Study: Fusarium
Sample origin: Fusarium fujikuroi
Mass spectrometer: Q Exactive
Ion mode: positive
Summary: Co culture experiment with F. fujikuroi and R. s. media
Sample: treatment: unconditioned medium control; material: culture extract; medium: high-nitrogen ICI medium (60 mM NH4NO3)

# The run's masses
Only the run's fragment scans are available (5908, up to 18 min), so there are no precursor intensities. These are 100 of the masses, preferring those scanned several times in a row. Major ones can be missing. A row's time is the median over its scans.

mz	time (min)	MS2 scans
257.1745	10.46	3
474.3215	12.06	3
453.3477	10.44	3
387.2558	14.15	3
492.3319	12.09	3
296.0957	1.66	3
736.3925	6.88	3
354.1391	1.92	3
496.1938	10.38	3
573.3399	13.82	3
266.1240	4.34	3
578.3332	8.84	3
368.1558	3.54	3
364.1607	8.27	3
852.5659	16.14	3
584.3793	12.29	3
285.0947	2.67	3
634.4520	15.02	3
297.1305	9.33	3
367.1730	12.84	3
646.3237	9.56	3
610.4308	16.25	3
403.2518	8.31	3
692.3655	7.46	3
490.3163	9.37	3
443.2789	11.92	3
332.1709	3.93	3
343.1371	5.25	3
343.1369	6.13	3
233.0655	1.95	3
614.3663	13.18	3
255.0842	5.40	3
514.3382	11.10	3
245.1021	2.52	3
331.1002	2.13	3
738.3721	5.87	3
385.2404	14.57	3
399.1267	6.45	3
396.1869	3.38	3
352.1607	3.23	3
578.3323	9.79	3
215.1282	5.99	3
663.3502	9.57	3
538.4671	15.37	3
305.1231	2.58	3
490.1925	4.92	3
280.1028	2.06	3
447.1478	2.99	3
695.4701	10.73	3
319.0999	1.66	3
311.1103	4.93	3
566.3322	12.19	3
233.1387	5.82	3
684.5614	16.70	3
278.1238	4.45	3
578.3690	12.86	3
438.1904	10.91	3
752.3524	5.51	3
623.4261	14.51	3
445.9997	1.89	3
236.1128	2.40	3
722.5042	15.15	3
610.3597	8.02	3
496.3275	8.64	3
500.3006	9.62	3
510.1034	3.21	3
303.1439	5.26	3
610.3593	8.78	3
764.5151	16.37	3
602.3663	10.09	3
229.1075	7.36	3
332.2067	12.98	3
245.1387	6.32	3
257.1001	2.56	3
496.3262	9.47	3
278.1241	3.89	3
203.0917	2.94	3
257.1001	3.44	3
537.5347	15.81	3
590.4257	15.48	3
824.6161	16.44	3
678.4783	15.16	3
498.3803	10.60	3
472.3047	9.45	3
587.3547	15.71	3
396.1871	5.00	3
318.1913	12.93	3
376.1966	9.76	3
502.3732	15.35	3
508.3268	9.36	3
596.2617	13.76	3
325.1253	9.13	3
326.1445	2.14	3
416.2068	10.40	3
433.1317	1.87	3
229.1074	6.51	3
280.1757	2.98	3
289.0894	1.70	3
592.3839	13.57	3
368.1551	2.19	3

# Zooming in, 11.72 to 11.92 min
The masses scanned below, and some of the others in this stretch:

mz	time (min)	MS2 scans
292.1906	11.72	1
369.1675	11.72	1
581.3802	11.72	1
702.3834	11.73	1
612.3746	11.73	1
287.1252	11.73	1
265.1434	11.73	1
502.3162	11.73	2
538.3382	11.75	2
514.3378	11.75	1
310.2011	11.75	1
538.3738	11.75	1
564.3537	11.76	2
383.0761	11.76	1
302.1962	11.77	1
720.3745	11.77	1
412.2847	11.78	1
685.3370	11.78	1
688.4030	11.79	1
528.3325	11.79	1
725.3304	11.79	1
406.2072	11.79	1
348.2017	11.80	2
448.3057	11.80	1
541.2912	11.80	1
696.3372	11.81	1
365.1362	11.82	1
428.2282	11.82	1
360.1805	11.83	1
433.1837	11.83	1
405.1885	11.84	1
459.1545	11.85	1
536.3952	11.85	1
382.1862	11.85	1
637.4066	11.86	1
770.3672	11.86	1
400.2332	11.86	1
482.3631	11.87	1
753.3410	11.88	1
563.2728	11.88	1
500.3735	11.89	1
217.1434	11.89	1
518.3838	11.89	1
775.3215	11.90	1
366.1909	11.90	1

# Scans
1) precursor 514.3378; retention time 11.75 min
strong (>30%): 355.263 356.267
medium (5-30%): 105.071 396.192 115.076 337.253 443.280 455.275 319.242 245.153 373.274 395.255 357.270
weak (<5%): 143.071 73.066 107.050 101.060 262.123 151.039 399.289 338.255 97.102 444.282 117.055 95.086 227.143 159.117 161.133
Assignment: C27H48NO8+; most likely C27H44O8 as [M+NH4]+. No structure assigned. (p = 0.80).
Annotated peaks: 443.280: C27H39O5+; 373.274: C24H37O3+; 355.263: C24H35O2+; 337.253: C24H33O+; 319.242: C24H31+; 245.153: C16H21O2+; 115.076: C6H11O2+; 105.071: C8H9+
Ranked candidates for C27H44O8 [M+NH4]+: CC(CCC(=O)OC(=O)C(O)CO)C1CCC2C3C(O)CC4CC(O)CCC4(C)C3CC(O)C12C: 0.09; CC(CCC(=O)O)C1CCC2C3C(O)CC4CC(OC(=O)OCCO)CCC4(C)C3CC(O)C12C (in silico): 0.04; none of these: 0.87

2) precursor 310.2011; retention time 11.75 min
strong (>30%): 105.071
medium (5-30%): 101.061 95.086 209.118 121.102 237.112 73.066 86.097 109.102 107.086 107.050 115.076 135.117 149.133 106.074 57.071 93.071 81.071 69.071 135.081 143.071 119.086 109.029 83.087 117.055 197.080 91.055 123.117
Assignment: C17H28NO4+; most likely C17H24O4 as [M+NH4]+. No structure assigned. (p = 0.93).
Annotated peaks: 237.112: C13H17O4+ loss of C4H11N; 209.118: C12H17O3+; 149.133: C11H17+; 135.117: C10H15+; 135.081: C9H11O+; 123.117: C9H15+; 121.102: C9H13+; 119.086: C9H11+; 117.055: C5H9O3+; 115.076: C6H11O2+; 109.102: C8H13+; 109.029: C6H5O2+; 107.086: C8H11+; 107.050: C7H7O+; 105.071: C8H9+; 101.061: C5H9O2+; 95.086: C7H11+; 93.071: C7H9+; 91.055: C7H7+; 83.087: C6H11+; 81.071: C6H9+; 73.066: C4H9O+; 69.071: C5H9+

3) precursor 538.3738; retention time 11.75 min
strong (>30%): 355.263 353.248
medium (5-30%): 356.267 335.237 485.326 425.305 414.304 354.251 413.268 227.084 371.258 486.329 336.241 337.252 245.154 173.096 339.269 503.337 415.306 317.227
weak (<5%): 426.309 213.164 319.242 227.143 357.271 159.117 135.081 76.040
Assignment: The ion is C30H52NO7+. Another ion of the same compound would help confirm this. Much of the strong signal is not assigned to this ion.

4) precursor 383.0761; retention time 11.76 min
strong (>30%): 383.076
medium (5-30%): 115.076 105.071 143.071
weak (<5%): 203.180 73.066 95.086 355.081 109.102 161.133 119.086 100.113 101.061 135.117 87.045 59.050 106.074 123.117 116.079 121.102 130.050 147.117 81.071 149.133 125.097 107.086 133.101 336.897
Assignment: Precursor loses CO to 355.081. Small ions: 161.133 C12H17+, 149.133 C11H17+, 147.117 C11H15+, 135.117 C10H15+, 133.101 C10H13+, 130.050 C5H8NO3+, 125.097 C8H13O+, 123.117 C9H15+, 121.102 C9H13+, 119.086 C9H11+, 109.102 C8H13+, 107.086 C8H11+, 105.071 C8H9+, 101.061 C5H9O2+, 100.113 C6H14N+, 95.086 C7H11+, 87.045 C4H7O2+, 81.071 C6H9+, 73.066 C4H9O+. Formula: undetermined. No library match.

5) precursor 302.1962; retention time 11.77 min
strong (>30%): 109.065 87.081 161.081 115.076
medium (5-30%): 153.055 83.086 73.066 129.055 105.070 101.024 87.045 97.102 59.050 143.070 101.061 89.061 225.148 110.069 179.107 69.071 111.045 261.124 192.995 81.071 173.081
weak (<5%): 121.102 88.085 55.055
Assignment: C15H28NO5+; most likely C15H24O5 as [M+NH4]+. No structure assigned. (p = 0.85).
Annotated peaks: 225.148: C13H21O3+ loss of C2H7NO2; 173.081: C8H13O4+; 161.081: C7H13O4+; 153.055: C8H9O3+; 129.055: C6H9O3+; 121.102: C9H13+; 115.076: C6H11O2+; 111.045: C6H7O2+; 109.065: C7H9O+; 105.070: C8H9+; 101.061: C5H9O2+; 101.024: C4H5O3+; 97.102: C7H13+; 89.061: C4H9O2+; 87.081: C5H11O+; 87.045: C4H7O2+; 83.086: C6H11+; 81.071: C6H9+; 73.066: C4H9O+; 69.071: C5H9+; 59.050: C3H7O+; 55.055: C4H7+

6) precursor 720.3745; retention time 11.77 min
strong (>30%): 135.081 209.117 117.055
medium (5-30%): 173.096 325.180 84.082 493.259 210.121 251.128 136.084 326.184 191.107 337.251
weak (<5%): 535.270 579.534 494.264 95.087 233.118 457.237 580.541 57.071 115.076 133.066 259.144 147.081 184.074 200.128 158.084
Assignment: C41H54NO10+; most likely C41H50O10 as [M+NH4]+. No structure assigned. (p = 0.94).
Annotated peaks: 535.270: C32H39O7+; 493.259: C30H37O6+; 325.180: C21H25O3+; 251.128: C14H19O4+; 233.118: C14H17O3+; 209.117: C12H17O3+; 191.107: C12H15O2+; 173.096: C12H13O+; 135.081: C9H11O+; 117.055: C5H9O3+; 95.087: C7H11+
Ranked candidates for C41H50O10 [M+NH4]+: CC(=O)OCC(O)COc1ccc(C(C)(C)c2ccc(OCC(O)COc3ccc(C(C)(C)c4ccc(OCC(O)CO)cc4)cc3)cc2)cc1 (in silico): 0.13; none of these: 0.87

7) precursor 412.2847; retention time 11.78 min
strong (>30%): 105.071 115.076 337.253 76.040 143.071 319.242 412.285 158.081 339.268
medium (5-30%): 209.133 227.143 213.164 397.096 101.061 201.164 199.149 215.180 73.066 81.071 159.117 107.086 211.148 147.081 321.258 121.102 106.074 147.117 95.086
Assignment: C26H38NO3+; most likely C26H41NO5 as [M+H-2H2O]+. No structure assigned. (p = 0.88).
Annotated peaks: 412.285: C26H38NO3+ precursor; 339.268: C24H35O+ loss of C2H3NO2; 337.253: C24H33O+ loss of C2H5NO2; 321.258: C24H33+ loss of C2H5NO3; 319.242: C24H31+ loss of C2H7NO3; 227.143: C16H19O+; 215.180: C16H23+; 213.164: C16H21+; 211.148: C16H19+; 209.133: C16H17+; 201.164: C15H21+; 199.149: C15H19+; 159.117: C12H15+; 158.081: C7H12NO3+; 147.117: C11H15+; 147.081: C10H11O+; 121.102: C9H13+; 115.076: C6H11O2+; 107.086: C8H11+; 105.071: C8H9+; 101.061: C5H9O2+; 95.086: C7H11+; 81.071: C6H9+; 76.040: C2H6NO2+; 73.066: C4H9O+

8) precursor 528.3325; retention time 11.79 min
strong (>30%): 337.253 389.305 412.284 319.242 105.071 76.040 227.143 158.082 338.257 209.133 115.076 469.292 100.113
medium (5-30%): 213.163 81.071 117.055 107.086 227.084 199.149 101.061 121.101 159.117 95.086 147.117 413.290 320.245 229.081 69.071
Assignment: Best ion formula, uncertain: C31H46NO6+. (p = 0.52).
Annotated peaks: 412.284: C26H38NO3+; 389.305: C25H41O3+; 337.253: C24H33O+; 319.242: C24H31+; 227.143: C16H19O+; 209.133: C16H17+; 199.149: C15H19+; 159.117: C12H15+; 158.082: C7H12NO3+; 147.117: C11H15+; 121.101: C9H13+; 117.055: C5H9O3+; 115.076: C6H11O2+; 107.086: C8H11+; 105.071: C8H9+; 101.061: C5H9O2+; 100.113: C6H14N+; 95.086: C7H11+; 81.071: C6H9+; 76.040: C2H6NO2+; 69.071: C5H9+

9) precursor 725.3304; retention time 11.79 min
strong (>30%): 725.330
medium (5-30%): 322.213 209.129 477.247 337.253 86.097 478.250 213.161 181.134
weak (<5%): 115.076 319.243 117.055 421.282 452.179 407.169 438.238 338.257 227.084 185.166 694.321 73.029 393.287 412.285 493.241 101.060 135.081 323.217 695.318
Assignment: Appears at about the same time as scan 6, and together they fit one molecule, C41H50O10, as [M+NH4]+ there and [M+Na]+ here. From this scan alone: Small ions: 117.055 C5H9O3+, 115.076 C6H11O2+, 101.060 C5H9O2+, 86.097 C5H12N+, 73.029 C3H5O2+. Formula: undetermined. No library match.

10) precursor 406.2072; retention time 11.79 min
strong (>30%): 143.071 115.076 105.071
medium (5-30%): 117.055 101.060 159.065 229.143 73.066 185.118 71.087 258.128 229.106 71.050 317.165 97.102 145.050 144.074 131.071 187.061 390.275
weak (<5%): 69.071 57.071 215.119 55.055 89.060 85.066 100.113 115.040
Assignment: Small ions: 131.071 C6H11O3+, 117.055 C5H9O3+, 115.076 C6H11O2+, 105.071 C8H9+, 101.060 C5H9O2+, 97.102 C7H13+, 73.066 C4H9O+, 71.087 C5H11+, 71.050 C4H7O+. Formula: undetermined. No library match.

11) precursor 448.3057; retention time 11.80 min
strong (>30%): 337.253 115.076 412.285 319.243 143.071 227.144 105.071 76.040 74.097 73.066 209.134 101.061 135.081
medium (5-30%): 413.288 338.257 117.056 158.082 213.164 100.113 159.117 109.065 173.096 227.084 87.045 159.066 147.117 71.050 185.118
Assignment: Tentatively glycocholic acid, CC(CCC(=O)NCC(=O)O)C1CCC2C3C(O)CC4CC(O)CCC4(C)C3CC(O)C12C or a related isomer (C26H43NO6, [M+H-H2O]+). (p = 0.64).
Annotated peaks: 412.285: C26H38NO3+ loss of 2 H2O; 337.253: C24H33O+; 319.243: C24H31+; 227.144: C16H19O+; 213.164: C16H21+; 209.134: C16H17+; 185.118: C10H17O3+; 173.096: C12H13O+; 159.117: C12H15+; 159.066: C7H11O4+; 158.082: C7H12NO3+; 147.117: C11H15+; 135.081: C9H11O+; 117.056: C5H9O3+; 115.076: C6H11O2+; 109.065: C7H9O+; 105.071: C8H9+; 101.061: C5H9O2+; 100.113: C6H14N+; 87.045: C4H7O2+; 76.040: C2H6NO2+; 74.097: C4H12N+; 73.066: C4H9O+; 71.050: C4H7O+

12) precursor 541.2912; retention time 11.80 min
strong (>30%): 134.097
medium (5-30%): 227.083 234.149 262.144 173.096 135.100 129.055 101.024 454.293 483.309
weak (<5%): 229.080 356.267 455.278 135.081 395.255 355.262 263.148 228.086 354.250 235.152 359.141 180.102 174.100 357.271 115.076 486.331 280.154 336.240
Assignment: Small ions: 134.097 C9H12N+, 129.055 C6H9O3+, 101.024 C4H5O3+. Formula: undetermined. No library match.

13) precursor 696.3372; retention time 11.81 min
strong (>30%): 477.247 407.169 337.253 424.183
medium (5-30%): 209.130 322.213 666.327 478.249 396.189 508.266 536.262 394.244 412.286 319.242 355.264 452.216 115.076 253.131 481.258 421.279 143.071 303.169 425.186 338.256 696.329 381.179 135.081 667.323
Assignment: C37H47N5NaO7+; most likely C37H47N5O7 as [M+Na]+. No structure assigned. Another ion of the same compound would help confirm this. (p = 0.87).
Annotated peaks: 666.327: C36H45N5NaO6+ loss of CH2O; 536.262: C29H39NNaO7+; 508.266: C28H39NNaO6+; 477.247: C25H34N4NaO4+; 421.279: C20H38N4NaO4+; 407.169: C20H24N4NaO4+; 394.244: C17H33N5NaO4+; 322.213: C17H28N3O3+; 135.081: C9H11O+; 115.076: C6H11O2+

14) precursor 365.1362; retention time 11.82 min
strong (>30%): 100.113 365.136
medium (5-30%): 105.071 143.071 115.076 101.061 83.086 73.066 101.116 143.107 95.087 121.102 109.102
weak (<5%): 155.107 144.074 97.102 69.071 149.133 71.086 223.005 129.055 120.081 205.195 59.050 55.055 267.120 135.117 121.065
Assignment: Best ion formula, uncertain: C20H22NaO5+. Another ion of the same compound would help confirm this.

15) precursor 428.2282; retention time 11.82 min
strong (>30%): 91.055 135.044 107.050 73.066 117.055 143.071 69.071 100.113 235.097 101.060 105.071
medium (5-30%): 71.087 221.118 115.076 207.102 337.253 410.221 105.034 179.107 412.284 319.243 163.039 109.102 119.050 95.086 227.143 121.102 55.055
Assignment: The ion is C21H34NO8+. (p = 0.98).
Annotated peaks: 410.221: C21H32NO7+ loss of H2O; 235.097: C13H15O4+; 227.143: C16H19O+; 221.118: C13H17O3+; 207.102: C12H15O3+; 179.107: C11H15O2+; 163.039: C9H7O3+; 135.044: C8H7O2+; 121.102: C9H13+; 119.050: C8H7O+; 117.055: C5H9O3+; 115.076: C6H11O2+; 109.102: C8H13+; 107.050: C7H7O+; 105.071: C8H9+; 105.034: C7H5O+; 101.060: C5H9O2+; 95.086: C7H11+; 91.055: C7H7+; 73.066: C4H9O+; 71.087: C5H11+; 69.071: C5H9+; 55.055: C4H7+

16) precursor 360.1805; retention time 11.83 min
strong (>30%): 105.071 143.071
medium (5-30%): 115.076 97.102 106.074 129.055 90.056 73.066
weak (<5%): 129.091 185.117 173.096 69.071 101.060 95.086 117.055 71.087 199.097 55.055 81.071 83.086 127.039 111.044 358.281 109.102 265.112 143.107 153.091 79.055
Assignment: Best ion formula, uncertain: C20H26NO5+. (p = 0.59).
Annotated peaks: 129.055: C6H9O3+; 115.076: C6H11O2+; 105.071: C8H9+; 97.102: C7H13+; 90.056: C3H8NO2+; 73.066: C4H9O+

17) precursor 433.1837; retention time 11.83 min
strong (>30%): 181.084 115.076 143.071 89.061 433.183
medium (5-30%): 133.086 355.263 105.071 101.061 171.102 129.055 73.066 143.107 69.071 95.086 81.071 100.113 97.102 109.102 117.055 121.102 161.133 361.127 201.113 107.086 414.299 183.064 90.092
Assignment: Best ion formula, uncertain: C21H30NaO8+. (p = 0.54).
Annotated peaks: 433.183: C21H30NaO8+ precursor; 361.127: C17H22NaO7+ loss of C4H8O; 201.113: C10H17O4+; 183.064: C7H12NaO4+; 181.084: C8H14NaO3+; 171.102: C9H15O3+; 161.133: C12H17+; 143.107: C8H15O2+; 133.086: C6H13O3+; 129.055: C6H9O3+; 121.102: C9H13+; 117.055: C5H9O3+; 115.076: C6H11O2+; 109.102: C8H13+; 107.086: C8H11+; 105.071: C8H9+; 101.061: C5H9O2+; 97.102: C7H13+; 95.086: C7H11+; 89.061: C4H9O2+; 81.071: C6H9+; 73.066: C4H9O+; 69.071: C5H9+

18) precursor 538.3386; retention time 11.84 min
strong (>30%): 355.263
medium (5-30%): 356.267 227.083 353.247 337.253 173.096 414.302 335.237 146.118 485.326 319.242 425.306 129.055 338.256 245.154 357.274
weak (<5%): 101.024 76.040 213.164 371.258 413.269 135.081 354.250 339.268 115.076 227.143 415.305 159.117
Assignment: Best ion formula, uncertain: C29H48NO8+. (p = 0.61).
Annotated peaks: 425.306: C28H41O3+; 414.302: C26H40NO3+; 413.269: C26H37O4+; 371.258: C24H35O3+; 355.263: C24H35O2+; 339.268: C24H35O+; 245.154: C16H21O2+; 227.143: C16H19O+; 213.164: C16H21+; 173.096: C12H13O+; 146.118: C7H16NO2+; 135.081: C9H11O+; 129.055: C6H9O3+; 115.076: C6H11O2+; 101.024: C4H5O3+; 76.040: C2H6NO2+

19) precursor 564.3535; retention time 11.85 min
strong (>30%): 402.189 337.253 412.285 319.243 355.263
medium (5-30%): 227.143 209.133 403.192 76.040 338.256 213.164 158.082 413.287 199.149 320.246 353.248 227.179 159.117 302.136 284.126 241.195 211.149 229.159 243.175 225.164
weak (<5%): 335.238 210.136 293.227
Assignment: C31H50NO8+; most likely C31H49NO8 as [M+H]+. No structure assigned. (p = 0.86).
Annotated peaks: 412.285: C26H38NO3+; 355.263: C24H35O2+; 353.248: C24H33O2+; 337.253: C24H33O+; 293.227: C22H29+; 243.175: C17H23O+; 241.195: C18H25+; 229.159: C16H21O+; 227.143: C16H19O+; 225.164: C17H21+; 213.164: C16H21+; 211.149: C16H19+; 209.133: C16H17+; 199.149: C15H19+; 159.117: C12H15+; 158.082: C7H12NO3+; 76.040: C2H6NO2+

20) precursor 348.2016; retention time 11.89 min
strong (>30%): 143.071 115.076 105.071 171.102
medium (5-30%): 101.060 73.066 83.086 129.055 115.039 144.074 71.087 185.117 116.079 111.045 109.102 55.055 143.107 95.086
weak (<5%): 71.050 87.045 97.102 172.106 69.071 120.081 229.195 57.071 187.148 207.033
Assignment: C16H30NO7+; most likely C16H26O7 as [M+NH4]+. No structure assigned. (p = 0.89).
Annotated peaks: 185.117: C10H17O3+; 171.102: C9H15O3+; 143.107: C8H15O2+; 129.055: C6H9O3+; 115.076: C6H11O2+; 115.039: C5H7O3+; 111.045: C6H7O2+; 109.102: C8H13+; 105.071: C8H9+; 101.060: C5H9O2+; 97.102: C7H13+; 95.086: C7H11+; 87.045: C4H7O2+; 83.086: C6H11+; 73.066: C4H9O+; 71.087: C5H11+; 71.050: C4H7O+; 55.055: C4H7+

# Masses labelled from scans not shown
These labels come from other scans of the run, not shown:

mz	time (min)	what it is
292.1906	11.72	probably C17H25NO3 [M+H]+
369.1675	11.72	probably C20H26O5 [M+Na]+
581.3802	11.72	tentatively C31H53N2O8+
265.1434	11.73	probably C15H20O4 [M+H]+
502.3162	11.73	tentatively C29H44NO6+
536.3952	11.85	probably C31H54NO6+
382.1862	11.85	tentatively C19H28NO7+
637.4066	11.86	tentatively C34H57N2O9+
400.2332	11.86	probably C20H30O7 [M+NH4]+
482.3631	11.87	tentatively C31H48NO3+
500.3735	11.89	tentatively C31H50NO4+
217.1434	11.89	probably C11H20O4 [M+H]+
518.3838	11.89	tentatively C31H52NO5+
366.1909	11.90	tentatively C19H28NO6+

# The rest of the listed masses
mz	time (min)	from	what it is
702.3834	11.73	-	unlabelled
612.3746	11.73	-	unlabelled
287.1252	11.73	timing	probably [M+Na]+ of the molecule that gives 265.1434 (C15H20O4)
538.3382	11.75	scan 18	tentatively C29H48NO8+
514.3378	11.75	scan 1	probably C27H44O8 [M+NH4]+
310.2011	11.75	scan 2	probably C17H24O4 [M+NH4]+
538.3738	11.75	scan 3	probably C30H52NO7+ (the spectrum may be mixed)
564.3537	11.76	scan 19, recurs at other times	probably C31H49NO8 [M+H]+ (perhaps background, or a peak's tail)
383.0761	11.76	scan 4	unlabelled
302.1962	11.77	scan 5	probably C15H24O5 [M+NH4]+
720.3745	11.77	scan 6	probably C41H50O10 [M+NH4]+
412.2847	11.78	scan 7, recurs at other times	probably C26H41NO5 [M+H-2H2O]+ (perhaps background, or a peak's tail)
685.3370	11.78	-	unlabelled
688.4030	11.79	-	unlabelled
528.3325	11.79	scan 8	tentatively C31H46NO6+
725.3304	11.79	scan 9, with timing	probably [M+Na]+ of the molecule that gives 720.3745 (C41H50O10)
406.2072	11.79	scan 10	unlabelled
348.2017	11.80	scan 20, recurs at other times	probably C16H26O7 [M+NH4]+ (perhaps background, or a peak's tail)
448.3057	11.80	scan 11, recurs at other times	tentatively glycocholic acid or an isomer, C26H43NO6 [M+H-H2O]+ (perhaps background, or a peak's tail)
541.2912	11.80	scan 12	unlabelled
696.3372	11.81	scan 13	probably C37H47N5O7 [M+Na]+
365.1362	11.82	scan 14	tentatively C20H22NaO5+
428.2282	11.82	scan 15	C21H34NO8+
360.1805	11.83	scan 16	tentatively C20H26NO5+
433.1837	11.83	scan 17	tentatively C21H30NaO8+
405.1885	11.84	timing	probably [M+Na]+ of the molecule that gives 400.2332 (C20H30O7)
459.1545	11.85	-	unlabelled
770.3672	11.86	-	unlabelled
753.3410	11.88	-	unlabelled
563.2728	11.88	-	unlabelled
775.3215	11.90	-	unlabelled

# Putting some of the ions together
- At 11.73 min, 2 masses probably come from one molecule, C15H20O4: 265.1434 [M+H]+ and 287.1252 [M+Na]+.
- At 11.77 min, 2 masses probably come from one molecule, C41H50O10: 720.3745 [M+NH4]+ and 725.3304 [M+Na]+.
- At 11.86 min, 2 masses probably come from one molecule, C20H30O7: 400.2332 [M+NH4]+ and 405.1885 [M+Na]+.